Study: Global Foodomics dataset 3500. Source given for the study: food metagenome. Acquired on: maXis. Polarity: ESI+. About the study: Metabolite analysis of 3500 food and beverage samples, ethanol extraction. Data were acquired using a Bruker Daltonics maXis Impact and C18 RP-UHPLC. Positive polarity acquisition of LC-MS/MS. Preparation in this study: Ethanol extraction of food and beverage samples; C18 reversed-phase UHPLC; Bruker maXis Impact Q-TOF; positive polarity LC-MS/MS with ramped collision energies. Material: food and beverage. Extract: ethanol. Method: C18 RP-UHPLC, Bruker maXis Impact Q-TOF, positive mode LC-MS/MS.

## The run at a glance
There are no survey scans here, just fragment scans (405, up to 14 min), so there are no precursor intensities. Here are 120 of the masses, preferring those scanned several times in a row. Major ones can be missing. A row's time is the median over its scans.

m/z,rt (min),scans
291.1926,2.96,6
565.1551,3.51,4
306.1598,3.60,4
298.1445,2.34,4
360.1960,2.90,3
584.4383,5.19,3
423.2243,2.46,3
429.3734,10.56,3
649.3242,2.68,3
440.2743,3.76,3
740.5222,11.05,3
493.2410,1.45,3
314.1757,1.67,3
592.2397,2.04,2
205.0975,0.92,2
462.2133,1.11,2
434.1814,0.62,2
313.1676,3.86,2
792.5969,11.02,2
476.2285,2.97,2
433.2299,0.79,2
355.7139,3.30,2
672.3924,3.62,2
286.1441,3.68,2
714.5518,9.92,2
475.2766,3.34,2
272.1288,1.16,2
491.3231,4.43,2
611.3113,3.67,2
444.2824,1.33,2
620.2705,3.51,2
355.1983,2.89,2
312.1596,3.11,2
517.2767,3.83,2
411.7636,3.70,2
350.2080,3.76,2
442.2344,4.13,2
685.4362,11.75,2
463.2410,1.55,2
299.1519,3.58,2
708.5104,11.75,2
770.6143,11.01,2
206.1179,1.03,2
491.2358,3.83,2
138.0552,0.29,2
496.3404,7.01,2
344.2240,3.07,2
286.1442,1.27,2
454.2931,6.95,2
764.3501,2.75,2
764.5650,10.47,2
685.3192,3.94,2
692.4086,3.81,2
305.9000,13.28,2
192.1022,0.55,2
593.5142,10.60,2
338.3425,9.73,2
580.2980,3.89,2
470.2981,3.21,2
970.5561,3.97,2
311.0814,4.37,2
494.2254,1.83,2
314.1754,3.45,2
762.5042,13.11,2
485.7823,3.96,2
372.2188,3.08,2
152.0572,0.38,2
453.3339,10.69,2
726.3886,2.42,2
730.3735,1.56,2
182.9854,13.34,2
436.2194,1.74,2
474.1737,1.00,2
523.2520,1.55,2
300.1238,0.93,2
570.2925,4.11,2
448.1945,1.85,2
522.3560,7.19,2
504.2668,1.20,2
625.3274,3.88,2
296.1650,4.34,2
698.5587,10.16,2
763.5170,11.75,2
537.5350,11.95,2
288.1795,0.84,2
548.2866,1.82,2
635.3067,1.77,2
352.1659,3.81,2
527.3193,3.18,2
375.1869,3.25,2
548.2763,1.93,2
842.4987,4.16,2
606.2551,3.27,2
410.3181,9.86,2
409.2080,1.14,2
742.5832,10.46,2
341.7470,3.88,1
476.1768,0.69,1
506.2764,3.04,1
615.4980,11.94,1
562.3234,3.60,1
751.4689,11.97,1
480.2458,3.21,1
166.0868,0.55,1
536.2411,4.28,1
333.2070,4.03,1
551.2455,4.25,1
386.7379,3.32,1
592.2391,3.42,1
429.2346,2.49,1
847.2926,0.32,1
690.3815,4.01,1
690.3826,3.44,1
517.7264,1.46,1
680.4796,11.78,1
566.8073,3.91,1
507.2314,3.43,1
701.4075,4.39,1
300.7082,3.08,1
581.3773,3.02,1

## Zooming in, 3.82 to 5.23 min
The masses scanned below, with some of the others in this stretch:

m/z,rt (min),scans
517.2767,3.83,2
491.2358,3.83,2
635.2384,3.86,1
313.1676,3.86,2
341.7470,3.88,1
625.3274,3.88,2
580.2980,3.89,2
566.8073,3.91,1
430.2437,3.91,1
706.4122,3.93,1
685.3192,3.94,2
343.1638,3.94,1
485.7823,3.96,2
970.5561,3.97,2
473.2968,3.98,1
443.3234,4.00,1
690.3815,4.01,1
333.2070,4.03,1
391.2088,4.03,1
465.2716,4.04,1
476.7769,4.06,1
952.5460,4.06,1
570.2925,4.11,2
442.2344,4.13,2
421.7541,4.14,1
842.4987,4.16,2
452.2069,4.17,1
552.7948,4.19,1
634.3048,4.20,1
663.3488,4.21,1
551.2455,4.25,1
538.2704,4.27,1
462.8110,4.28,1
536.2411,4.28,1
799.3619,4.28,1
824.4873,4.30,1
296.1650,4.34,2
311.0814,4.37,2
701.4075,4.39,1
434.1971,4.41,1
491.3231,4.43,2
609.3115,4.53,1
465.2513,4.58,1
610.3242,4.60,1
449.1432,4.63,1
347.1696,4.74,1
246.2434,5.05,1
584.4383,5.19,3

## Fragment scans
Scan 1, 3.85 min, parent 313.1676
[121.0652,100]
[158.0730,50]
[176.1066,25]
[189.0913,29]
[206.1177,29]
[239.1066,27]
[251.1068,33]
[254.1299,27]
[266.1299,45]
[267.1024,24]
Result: Fragments with one fitting formula: 121.0652 C8H9O+. Candidate ion formulas, none certain: C17H21N4O2+ 0.15.

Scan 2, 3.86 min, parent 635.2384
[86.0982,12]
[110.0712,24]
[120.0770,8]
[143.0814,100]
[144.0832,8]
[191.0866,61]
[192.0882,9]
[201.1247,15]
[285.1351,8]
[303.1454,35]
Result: Fragments with one fitting formula: 143.0814 C6H11N2O2+, 110.0712 C5H8N3+.

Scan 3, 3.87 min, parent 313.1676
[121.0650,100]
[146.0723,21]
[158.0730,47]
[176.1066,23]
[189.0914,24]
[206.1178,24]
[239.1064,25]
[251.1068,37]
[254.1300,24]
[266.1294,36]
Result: Candidate ion formulas, none certain: C17H21N4O2+ 0.16; C15H26N2O3P+ 0.15.

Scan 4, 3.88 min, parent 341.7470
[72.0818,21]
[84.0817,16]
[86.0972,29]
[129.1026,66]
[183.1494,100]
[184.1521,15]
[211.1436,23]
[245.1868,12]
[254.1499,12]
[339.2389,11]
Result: Fragments with one fitting formula: 129.1026 C6H13N2O+, 86.0972 C5H12N+, 84.0817 C5H10N+.

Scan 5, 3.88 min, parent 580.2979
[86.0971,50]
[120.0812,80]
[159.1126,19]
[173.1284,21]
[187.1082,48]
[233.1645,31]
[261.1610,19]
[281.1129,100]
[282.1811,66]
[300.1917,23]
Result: C27H42N5O9+; most likely C27H41N5O9 as [M+H]+. No structure assigned. Class: Carboxylic acids and derivatives.
Assigned peaks:
86.0971 C5H12N+
120.0812 C8H10N+
159.1126 C7H15N2O2+
173.1284 C8H17N2O2+
187.1082 C8H15N2O3+
233.1645 C12H19N5+•
261.1610 C15H21N2O2+
282.1811 C14H24N3O3+
300.1917 C14H26N3O4+
Possible structures for C27H41N5O9 [M+H]+ (probability):
CC(C)CC(NC(=O)C(CO)NC(=O)C(N)C(C)C)C(=O)NC(Cc1ccccc1)C(=O)NC(CC(=O)O)C(=O)O (in silico), p=0.08
CCC(C)C(NC(=O)C(CO)NC(=O)C(N)C(C)C)C(=O)NC(Cc1ccccc1)C(=O)NC(CC(=O)O)C(=O)O (in silico), p=0.03
not listed, p=0.89

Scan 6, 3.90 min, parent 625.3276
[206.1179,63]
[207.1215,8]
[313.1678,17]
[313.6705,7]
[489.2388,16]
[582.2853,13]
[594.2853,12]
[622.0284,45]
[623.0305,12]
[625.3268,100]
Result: C38H45N2O6+; most likely C38H44N2O6 as [M+H]+. No structure assigned. Class: Isoquinolines and derivatives.
Assigned peaks:
206.1179 C12H16NO2+
313.1678 C19H23NO3+•
489.2388 C29H33N2O5+
582.2853 C36H40NO6+ (loss of C2H5N)
594.2853 C37H40NO6+ (loss of CH5N)
625.3268 precursor
Possible structures for C38H44N2O6 [M+H]+ (probability):
Neferine, COc1ccc(CC2c3cc(Oc4cc(CC5c6cc(OC)c(OC)cc6CCN5C)ccc4O)c(OC)cc3CCN2C)cc1, p=0.10
COc1ccc(CC2c3cc(Oc4ccc(CC5c6cc(OC)c(OC)cc6CCN5C)cc4O)c(OC)cc3CCN2C)cc1, p=0.03
not listed, p=0.87

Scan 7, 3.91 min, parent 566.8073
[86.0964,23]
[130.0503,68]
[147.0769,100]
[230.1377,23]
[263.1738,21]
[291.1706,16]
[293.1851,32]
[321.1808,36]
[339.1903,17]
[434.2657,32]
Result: Fragments with one fitting formula: 147.0769 C5H11N2O3+, 130.0503 C5H8NO3+, 86.0964 C5H12N+.

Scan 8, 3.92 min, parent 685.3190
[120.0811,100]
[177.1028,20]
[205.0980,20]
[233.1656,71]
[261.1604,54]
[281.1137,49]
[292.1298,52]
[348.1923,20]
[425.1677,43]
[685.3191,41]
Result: C33H45N6O10+; most likely C33H44N6O10 as [M+H]+. No structure assigned. Class: Polypeptides.
Assigned peaks:
120.0811 C8H10N+
177.1028 C10H13N2O+
205.0980 C11H13N2O2+
233.1656 C14H21N2O+
261.1604 C15H21N2O2+
281.1137 C13H17N2O5+
292.1298 C14H18N3O4+
348.1923 C18H26N3O4+
425.1677 C18H25N4O8+
685.3191 precursor
Possible structures for C33H44N6O10 [M+H]+ (probability):
CCC(C)C(N)C(=O)NC(Cc1ccccc1)C(=O)NC(CO)C(=O)NCC(=O)NC(Cc1ccccc1)C(=O)NC(CC(=O)O)C(=O)O (in silico), p=0.13
not listed, p=0.87

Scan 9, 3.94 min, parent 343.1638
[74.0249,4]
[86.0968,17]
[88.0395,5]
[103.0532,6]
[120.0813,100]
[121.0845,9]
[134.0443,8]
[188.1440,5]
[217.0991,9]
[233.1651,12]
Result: Fragments with one fitting formula: 120.0813 C8H10N+, 88.0395 C3H6NO2+, 86.0968 C5H12N+.

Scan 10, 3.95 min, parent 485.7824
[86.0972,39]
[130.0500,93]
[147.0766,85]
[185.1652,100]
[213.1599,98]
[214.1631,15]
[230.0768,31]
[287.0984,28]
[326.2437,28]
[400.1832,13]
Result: Fragments with one fitting formula: 147.0766 C5H11N2O3+, 130.0500 C5H8NO3+, 86.0972 C5H12N+.

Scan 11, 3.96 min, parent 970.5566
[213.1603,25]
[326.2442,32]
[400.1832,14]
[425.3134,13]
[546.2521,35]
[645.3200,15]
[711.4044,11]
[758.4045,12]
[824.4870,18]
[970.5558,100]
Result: No annotation.

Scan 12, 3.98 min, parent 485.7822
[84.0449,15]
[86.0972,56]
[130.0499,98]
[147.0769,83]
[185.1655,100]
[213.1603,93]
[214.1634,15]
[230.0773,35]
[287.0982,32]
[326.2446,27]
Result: Fragments with one fitting formula: 147.0769 C5H11N2O3+, 130.0499 C5H8NO3+, 86.0972 C5H12N+, 84.0449 C4H6NO+.

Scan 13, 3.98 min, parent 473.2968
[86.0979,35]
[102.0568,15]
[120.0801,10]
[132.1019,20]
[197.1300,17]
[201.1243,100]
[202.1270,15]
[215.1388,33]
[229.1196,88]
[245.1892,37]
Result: C22H41N4O7+; most likely C22H40N4O7 as [M+H]+. No structure assigned.
Assigned peaks:
132.1019 C6H14NO2+
197.1300 C10H17N2O2+
201.1243 C9H17N2O3+
215.1388 C10H19N2O3+
229.1196 C10H17N2O4+
245.1892 C15H23N3+•

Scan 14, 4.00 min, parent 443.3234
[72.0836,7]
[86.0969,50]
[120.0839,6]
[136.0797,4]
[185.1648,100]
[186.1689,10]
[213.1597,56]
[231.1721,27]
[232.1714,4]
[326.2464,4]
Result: C22H43N4O5+; most likely C22H42N4O5 as [M+H]+. No structure assigned.
Assigned peaks:
86.0969 C5H12N+
185.1648 C10H21N2O+
213.1597 C11H21N2O2+
231.1721 C11H23N2O3+

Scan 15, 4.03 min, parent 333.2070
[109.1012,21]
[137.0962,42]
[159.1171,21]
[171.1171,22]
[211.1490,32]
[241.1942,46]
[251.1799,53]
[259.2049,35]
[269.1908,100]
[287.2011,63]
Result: Composition C20H29O4+; not identified further.
Assigned peaks:
109.1012 C8H13+
137.0962 C9H13O+
159.1171 C12H15+
171.1171 C13H15+
211.1490 C16H19+
251.1799 C19H23+
269.1908 C19H25O+ (loss of CH2O2 + H2O)
287.2011 C19H27O2+ (loss of CH2O2)

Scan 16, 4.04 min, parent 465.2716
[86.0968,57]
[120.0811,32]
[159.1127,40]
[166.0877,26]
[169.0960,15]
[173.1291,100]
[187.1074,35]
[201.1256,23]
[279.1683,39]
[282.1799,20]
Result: C23H37N4O6+; most likely C23H36N4O6 as [M+H]+. No structure assigned. Class: Polypeptides.
Assigned peaks:
86.0968 C5H12N+
120.0811 C8H10N+
159.1127 C7H15N2O2+
166.0877 C9H12NO2+
173.1291 C8H17N2O2+

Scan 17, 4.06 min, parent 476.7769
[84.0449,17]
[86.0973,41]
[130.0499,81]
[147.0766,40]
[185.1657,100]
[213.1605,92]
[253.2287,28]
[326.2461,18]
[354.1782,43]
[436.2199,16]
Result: Fragments with one fitting formula: 147.0766 C5H11N2O3+, 130.0499 C5H8NO3+, 86.0973 C5H12N+, 84.0449 C4H6NO+.

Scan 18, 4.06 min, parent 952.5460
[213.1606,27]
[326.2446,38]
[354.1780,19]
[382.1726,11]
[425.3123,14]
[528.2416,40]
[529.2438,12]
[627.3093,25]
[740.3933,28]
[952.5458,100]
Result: Unassigned.

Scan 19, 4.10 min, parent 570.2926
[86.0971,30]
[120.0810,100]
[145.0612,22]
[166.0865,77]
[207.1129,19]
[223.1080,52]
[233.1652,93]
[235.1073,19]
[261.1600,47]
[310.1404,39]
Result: C29H40N5O7+; most likely C29H39N5O7 as [M+H]+. No structure assigned. Class: Polypeptides.
Assigned peaks:
86.0971 C5H12N+
120.0810 C8H10N+
145.0612 C5H9N2O3+
166.0865 C9H12NO2+
207.1129 C11H15N2O2+
223.1080 C11H15N2O3+
233.1652 C14H21N2O+
235.1073 C10H13N5O2+•
261.1600 C15H21N2O2+
310.1404 C14H20N3O5+

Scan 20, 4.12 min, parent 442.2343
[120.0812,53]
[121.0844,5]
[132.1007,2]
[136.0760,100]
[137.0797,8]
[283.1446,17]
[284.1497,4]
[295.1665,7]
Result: C24H32N3O5+; most likely C24H31N3O5 as [M+H]+. No structure assigned. Class: Carboxylic acids and derivatives.
Assigned peaks:
120.0812 C8H10N+
136.0760 C8H10NO+
283.1446 C17H19N2O2+
295.1665 C15H23N2O4+
Possible structures for C24H31N3O5 [M+H]+ (probability):
Tyr-Phe-Leu, CC(C)CC(NC(=O)C(Cc1ccccc1)NC(=O)C(N)Cc1ccc(O)cc1)C(=O)O, p=0.09
Phe-Tyr-Leu, CC(C)CC(NC(=O)C(Cc1ccc(O)cc1)NC(=O)C(N)Cc1ccccc1)C(=O)O, p=0.08
Phe-Tyr-Ile, CCC(C)C(NC(=O)C(Cc1ccc(O)cc1)NC(=O)C(N)Cc1ccccc1)C(=O)O, p=0.06
Tyr-Phe-Ile, CCC(C)C(NC(=O)C(Cc1ccccc1)NC(=O)C(N)Cc1ccc(O)cc1)C(=O)O, p=0.04
not listed, p=0.73

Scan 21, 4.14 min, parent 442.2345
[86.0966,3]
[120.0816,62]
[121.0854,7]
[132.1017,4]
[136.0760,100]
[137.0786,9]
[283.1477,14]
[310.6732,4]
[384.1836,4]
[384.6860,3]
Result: C24H32N3O5+; most likely C24H31N3O5 as [M+H]+. No structure assigned. Class: Carboxylic acids and derivatives.
Assigned peaks:
120.0816 C8H10N+
136.0760 C8H10NO+
Possible structures for C24H31N3O5 [M+H]+ (probability):
Tyr-Phe-Leu, CC(C)CC(NC(=O)C(Cc1ccccc1)NC(=O)C(N)Cc1ccc(O)cc1)C(=O)O, p=0.09
Phe-Tyr-Leu, CC(C)CC(NC(=O)C(Cc1ccc(O)cc1)NC(=O)C(N)Cc1ccccc1)C(=O)O, p=0.08
Phe-Tyr-Ile, CCC(C)C(NC(=O)C(Cc1ccc(O)cc1)NC(=O)C(N)Cc1ccccc1)C(=O)O, p=0.06
Tyr-Phe-Ile, CCC(C)C(NC(=O)C(Cc1ccccc1)NC(=O)C(N)Cc1ccc(O)cc1)C(=O)O, p=0.04
not listed, p=0.73

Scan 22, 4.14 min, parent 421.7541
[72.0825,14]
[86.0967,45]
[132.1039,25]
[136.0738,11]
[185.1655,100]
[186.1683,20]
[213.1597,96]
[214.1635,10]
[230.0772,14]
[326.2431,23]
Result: Fragments with one fitting formula: 86.0967 C5H12N+.

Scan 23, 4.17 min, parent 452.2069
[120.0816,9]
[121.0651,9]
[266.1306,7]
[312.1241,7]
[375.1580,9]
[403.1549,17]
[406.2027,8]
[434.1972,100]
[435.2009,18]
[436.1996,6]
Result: Tentative composition C18H34N3O8S+. This ion alone may not settle the call.
Assigned peaks:
120.0816 C8H10N+
121.0651 C8H9O+
312.1241 C10H22N3O6S+
403.1549 C17H27N2O7S+
406.2027 C17H32N3O6S+ (loss of CH2O2)
434.1972 C18H32N3O7S+ (loss of H2O)

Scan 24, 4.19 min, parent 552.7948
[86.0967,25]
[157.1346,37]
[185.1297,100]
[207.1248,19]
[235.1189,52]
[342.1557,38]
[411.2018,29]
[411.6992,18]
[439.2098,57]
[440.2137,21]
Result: Fragments with one fitting formula: 157.1346 C8H17N2O+, 86.0967 C5H12N+.

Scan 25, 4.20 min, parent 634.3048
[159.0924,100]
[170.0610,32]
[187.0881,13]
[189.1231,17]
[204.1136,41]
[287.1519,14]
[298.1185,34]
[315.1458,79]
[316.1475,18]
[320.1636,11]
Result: Fragments with one fitting formula: 159.0924 C10H11N2+.

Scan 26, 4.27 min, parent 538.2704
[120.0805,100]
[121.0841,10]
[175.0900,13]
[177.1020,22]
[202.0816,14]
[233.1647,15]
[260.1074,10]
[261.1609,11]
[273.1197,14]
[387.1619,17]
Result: Fragments with one fitting formula: 120.0805 C8H10N+.

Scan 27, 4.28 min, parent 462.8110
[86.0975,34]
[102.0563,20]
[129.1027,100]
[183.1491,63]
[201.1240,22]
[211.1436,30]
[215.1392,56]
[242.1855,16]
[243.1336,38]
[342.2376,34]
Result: Fragments with one fitting formula: 129.1027 C6H13N2O+.

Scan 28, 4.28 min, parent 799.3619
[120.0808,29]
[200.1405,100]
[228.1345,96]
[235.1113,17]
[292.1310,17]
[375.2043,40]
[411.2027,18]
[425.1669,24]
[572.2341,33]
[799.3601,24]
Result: Tentative composition C37H51N8O12+.
Assigned peaks:
120.0808 C8H10N+
200.1405 C9H18N3O2+
228.1345 C10H18N3O3+
235.1113 C15H13N3+•
572.2341 C22H34N7O11+
799.3601 precursor

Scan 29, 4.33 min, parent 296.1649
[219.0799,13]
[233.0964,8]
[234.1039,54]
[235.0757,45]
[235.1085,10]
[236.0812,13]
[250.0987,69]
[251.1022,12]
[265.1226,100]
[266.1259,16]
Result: Level 2: Nuciferine | C19H21NO2 | [M+H]+ | c1ccc2c(c1)-c1c(OC)c(OC)cc3c1C(C2)N(C)CC3 Ambiguous: N-Noratherosperminine (CNCCc1cc(OC)c(OC)c2c1ccc1ccccc12) fits too. (Aporphines).
Assigned peaks:
233.0964 C17H13O+
234.1039 C17H14O+•
250.0987 C17H14O2+•
265.1226 C18H17O2+ (loss of CH5N)

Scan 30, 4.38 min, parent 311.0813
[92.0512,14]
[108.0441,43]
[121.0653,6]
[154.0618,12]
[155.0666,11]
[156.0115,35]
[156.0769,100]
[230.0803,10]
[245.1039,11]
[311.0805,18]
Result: [M+H]+ of C12H14N4O4S, probably Sulfadimethoxine, COc1cc(NS(=O)(=O)c2ccc(N)cc2)nc(OC)n1. Class: Benzene and substituted derivatives.
Assigned peaks:
108.0441 C6H6NO+
121.0653 C8H9O+
154.0618 C6H8N3O2+ from *Nc1cc(OC)nc(OC)n1
156.0115 C6H6NO2S+ from *S(=O)(=O)c1ccc(N)cc1
156.0769 C6H10N3O2+ from *Nc1cc(OC)nc(OC)n1
230.0803 C11H10N4O2+•
245.1039 C12H13N4O2+ (loss of H2O2S)
311.0805 precursor
Possible structures for C12H14N4O4S [M+H]+ (probability):
Sulfadimethoxine, COc1cc(NS(=O)(=O)c2ccc(N)cc2)nc(OC)n1, p=0.78
sulphamoprine, COc1cc(OC)nc(NS(=O)(=O)c2ccc(N)cc2)n1, p=0.09
Sulfadoxine, COc1ncnc(NS(=O)(=O)c2ccc(N)cc2)c1OC, p=0.05
not listed, p=0.08

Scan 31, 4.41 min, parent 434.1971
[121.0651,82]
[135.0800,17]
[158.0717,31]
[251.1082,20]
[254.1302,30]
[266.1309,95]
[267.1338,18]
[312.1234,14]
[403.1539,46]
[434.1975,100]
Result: Tentative composition C26H28NO5+.
Assigned peaks:
121.0651 C8H9O+
135.0800 C9H11O+
251.1082 C17H15O2+
254.1302 C17H18O2+•
266.1309 C18H18O2+•
312.1234 C18H18NO4+
403.1539 C25H23O5+ (loss of CH5N)
434.1975 precursor

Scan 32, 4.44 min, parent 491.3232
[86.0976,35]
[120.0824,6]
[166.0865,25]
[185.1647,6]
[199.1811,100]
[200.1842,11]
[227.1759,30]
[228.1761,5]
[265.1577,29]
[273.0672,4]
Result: C26H43N4O5+; most likely C26H42N4O5 as [M+H]+. No structure assigned. Class: Polypeptides.
Assigned peaks:
86.0976 C5H12N+
166.0865 C9H12NO2+
185.1647 C10H21N2O+
199.1811 C11H23N2O+
227.1759 C12H23N2O2+
228.1761 C16H22N+
265.1577 C17H19N3+•
Possible structures for C26H42N4O5 [M+H]+ (probability):
CC(C)CC(N)C(=O)NC(CC(C)C)C(=O)NC(C(=O)NC(Cc1ccccc1)C(=O)O)C(C)C, p=0.12
CCC(C)C(NC(=O)C(N)CC(C)C)C(=O)NC(C(=O)NC(Cc1ccccc1)C(=O)O)C(C)C (in silico), p=0.03
not listed, p=0.85

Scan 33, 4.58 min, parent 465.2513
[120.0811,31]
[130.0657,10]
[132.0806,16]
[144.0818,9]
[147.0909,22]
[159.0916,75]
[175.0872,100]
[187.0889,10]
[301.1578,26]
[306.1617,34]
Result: Tentatively CCC(C)C(NC(=O)C(Cc1c[nH]c2ccccc12)NC(=O)C(N)Cc1ccccc1)C(=O)O or a related isomer (C26H32N4O4, [M+H]+).
Assigned peaks:
120.0811 C8H10N+
130.0657 C9H8N+
132.0806 C9H10N+
144.0818 C10H10N+
159.0916 C10H11N2+
175.0872 C10H11N2O+
301.1578 C20H19N3+•
306.1617 C19H20N3O+
Possible structures for C26H32N4O4 [M+H]+ (probability):
CCC(C)C(NC(=O)C(Cc1c[nH]c2ccccc12)NC(=O)C(N)Cc1ccccc1)C(=O)O, p=0.07
CC(C)CC(NC(=O)C(Cc1c[nH]c2ccccc12)NC(=O)C(N)Cc1ccccc1)C(=O)O, p=0.04
not listed, p=0.89

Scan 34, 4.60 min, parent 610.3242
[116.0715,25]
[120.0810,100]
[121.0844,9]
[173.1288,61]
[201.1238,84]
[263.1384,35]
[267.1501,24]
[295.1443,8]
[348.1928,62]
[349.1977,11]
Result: C32H44N5O7+; most likely C32H43N5O7 as [M+H]+. No structure assigned.
Assigned peaks:
116.0715 C5H10NO2+
120.0810 C8H10N+
173.1288 C8H17N2O2+
201.1238 C9H17N2O3+
267.1501 C17H19N2O+
295.1443 C18H19N2O2+
348.1928 C18H26N3O4+
Possible structures for C32H43N5O7 [M+H]+ (probability):
CC(C)CC(NC(=O)C(N)CO)C(=O)NC(Cc1ccccc1)C(=O)NC(Cc1ccccc1)C(=O)N1CCCC1C(=O)O (in silico), p=0.10
not listed, p=0.90

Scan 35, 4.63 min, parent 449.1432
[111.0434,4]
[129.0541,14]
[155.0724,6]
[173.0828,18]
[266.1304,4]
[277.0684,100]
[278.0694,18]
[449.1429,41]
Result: Fragments with one fitting formula: 173.0828 C9H9N4+. Candidate ion formulas, none certain: C21H20F3N4O4+ 0.11.

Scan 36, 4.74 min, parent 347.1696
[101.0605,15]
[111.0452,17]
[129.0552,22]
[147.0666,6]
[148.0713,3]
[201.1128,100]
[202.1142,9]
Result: C16H27O8+; most likely C16H26O8 as [M+H]+. No structure assigned.
Assigned peaks:
101.0605 C5H9O2+
111.0452 C6H7O2+
129.0552 C6H9O3+
147.0666 C6H11O4+
201.1128 C10H17O4+
Possible structures for C16H26O8 [M+H]+ (probability):
6-[4-(5-carboxypentanoyloxy)butoxy]-6-oxohexanoic acid, O=C(O)CCCCC(=O)OCCCCOC(=O)CCCCC(=O)O, p=0.46
6-[3-(5-carboxypentanoyloxy)butoxy]-6-oxohexanoic acid, CC(CCOC(=O)CCCCC(=O)O)OC(=O)CCCCC(=O)O, p=0.15
CC(COC(=O)CCCCC(=O)O)COC(=O)CCCCC(=O)O, p=0.05
not listed, p=0.34

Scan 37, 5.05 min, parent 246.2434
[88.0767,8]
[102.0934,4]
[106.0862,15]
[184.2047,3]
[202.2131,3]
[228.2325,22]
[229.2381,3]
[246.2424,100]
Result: Composition C14H32NO2+; not identified further. Class: Fatty Acyls.
Assigned peaks:
228.2325 C14H30NO+ (loss of H2O)
246.2424 precursor

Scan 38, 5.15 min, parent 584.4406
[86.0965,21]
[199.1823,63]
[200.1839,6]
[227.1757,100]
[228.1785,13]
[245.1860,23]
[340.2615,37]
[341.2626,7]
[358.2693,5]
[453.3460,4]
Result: Tentatively CC(C)CC(N)C(=O)NC(CC(C)C)C(=O)NC(CC(C)C)C(=O)NC(CC(C)C)C(=O)NC(CC(C)C)C(=O)O or a related isomer (C30H57N5O6, [M+H]+).
Assigned peaks:
86.0965 C5H12N+
227.1757 C12H23N2O2+
245.1860 C12H25N2O3+
340.2615 C18H34N3O3+
453.3460 C24H45N4O4+
Possible structures for C30H57N5O6 [M+H]+ (probability):
CC(C)CC(N)C(=O)NC(CC(C)C)C(=O)NC(CC(C)C)C(=O)NC(CC(C)C)C(=O)NC(CC(C)C)C(=O)O, p=0.24
not listed, p=0.76

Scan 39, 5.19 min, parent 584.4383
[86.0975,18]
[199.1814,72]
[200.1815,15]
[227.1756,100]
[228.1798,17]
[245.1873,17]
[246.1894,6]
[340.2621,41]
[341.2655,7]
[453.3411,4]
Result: Tentatively CC(C)CC(N)C(=O)NC(CC(C)C)C(=O)NC(CC(C)C)C(=O)NC(CC(C)C)C(=O)NC(CC(C)C)C(=O)O or a related isomer (C30H57N5O6, [M+H]+).
Assigned peaks:
86.0975 C5H12N+
199.1814 C11H23N2O+
227.1756 C12H23N2O2+
245.1873 C12H25N2O3+
Possible structures for C30H57N5O6 [M+H]+ (probability):
CC(C)CC(N)C(=O)NC(CC(C)C)C(=O)NC(CC(C)C)C(=O)NC(CC(C)C)C(=O)NC(CC(C)C)C(=O)O, p=0.24
not listed, p=0.76

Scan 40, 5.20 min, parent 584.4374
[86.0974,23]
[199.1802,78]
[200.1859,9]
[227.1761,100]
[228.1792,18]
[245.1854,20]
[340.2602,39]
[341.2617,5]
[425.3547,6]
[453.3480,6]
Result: Tentatively CC(C)CC(N)C(=O)NC(CC(C)C)C(=O)NC(CC(C)C)C(=O)NC(CC(C)C)C(=O)NC(CC(C)C)C(=O)O or a related isomer (C30H57N5O6, [M+H]+).
Assigned peaks:
86.0974 C5H12N+
227.1761 C12H23N2O2+
340.2602 C18H34N3O3+
425.3547 C28H45N2O+
Possible structures for C30H57N5O6 [M+H]+ (probability):
CC(C)CC(N)C(=O)NC(CC(C)C)C(=O)NC(CC(C)C)C(=O)NC(CC(C)C)C(=O)NC(CC(C)C)C(=O)O, p=0.24
not listed, p=0.76

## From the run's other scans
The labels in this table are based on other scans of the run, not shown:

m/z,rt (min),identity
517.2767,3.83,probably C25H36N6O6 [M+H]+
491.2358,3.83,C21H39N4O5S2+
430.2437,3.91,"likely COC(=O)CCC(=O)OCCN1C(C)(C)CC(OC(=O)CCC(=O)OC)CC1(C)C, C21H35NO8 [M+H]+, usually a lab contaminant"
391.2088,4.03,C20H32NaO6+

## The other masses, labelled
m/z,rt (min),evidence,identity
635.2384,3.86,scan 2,unassigned
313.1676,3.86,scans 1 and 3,unassigned
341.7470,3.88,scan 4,unassigned
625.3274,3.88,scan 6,probably C38H44N2O6 [M+H]+
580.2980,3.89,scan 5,probably C27H41N5O9 [M+H]+
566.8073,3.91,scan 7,unassigned
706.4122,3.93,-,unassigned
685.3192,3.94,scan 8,probably C33H44N6O10 [M+H]+
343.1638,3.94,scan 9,unassigned
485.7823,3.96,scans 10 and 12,unassigned
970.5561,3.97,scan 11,unassigned
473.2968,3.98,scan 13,probably C22H40N4O7 [M+H]+
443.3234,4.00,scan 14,probably C22H42N4O5 [M+H]+
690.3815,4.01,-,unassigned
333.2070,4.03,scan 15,C20H29O4+
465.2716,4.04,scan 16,probably C23H36N4O6 [M+H]+
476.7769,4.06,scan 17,unassigned
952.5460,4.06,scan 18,unassigned
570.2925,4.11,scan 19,probably C29H39N5O7 [M+H]+
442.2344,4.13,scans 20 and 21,probably C24H31N3O5 [M+H]+
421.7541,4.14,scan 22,unassigned
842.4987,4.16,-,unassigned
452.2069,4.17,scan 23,tentatively C18H34N3O8S+
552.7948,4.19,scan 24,unassigned
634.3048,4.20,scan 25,unassigned
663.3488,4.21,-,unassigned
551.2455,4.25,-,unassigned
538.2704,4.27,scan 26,unassigned
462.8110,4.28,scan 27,unassigned
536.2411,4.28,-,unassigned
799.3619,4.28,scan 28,tentatively C37H51N8O12+
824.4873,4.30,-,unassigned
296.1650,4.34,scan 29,"putatively Nuciferine or an isomer, C19H21NO2 [M+H]+"
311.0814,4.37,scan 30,"likely Sulfadimethoxine, C12H14N4O4S [M+H]+, often an added standard"
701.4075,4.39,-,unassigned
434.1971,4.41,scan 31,tentatively C26H28NO5+
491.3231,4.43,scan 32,probably C26H42N4O5 [M+H]+
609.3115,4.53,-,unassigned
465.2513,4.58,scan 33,"tentatively CCC(C)C(NC(=O)C(Cc1c[nH]c2ccccc12)NC(=O)C(N)Cc1ccccc1)C(=O)O or an isomer, C26H32N4O4 [M+H]+"
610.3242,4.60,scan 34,probably C32H43N5O7 [M+H]+
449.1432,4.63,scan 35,unassigned
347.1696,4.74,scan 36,probably C16H26O8 [M+H]+
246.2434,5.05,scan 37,C14H32NO2+
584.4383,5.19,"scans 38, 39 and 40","tentatively CC(C)CC(N)C(=O)NC(CC(C)C)C(=O)NC(CC(C)C)C(=O)NC(CC(C)C)C(=O)NC(CC(C)C)C(=O)O or an isomer, C30H57N5O6 [M+H]+"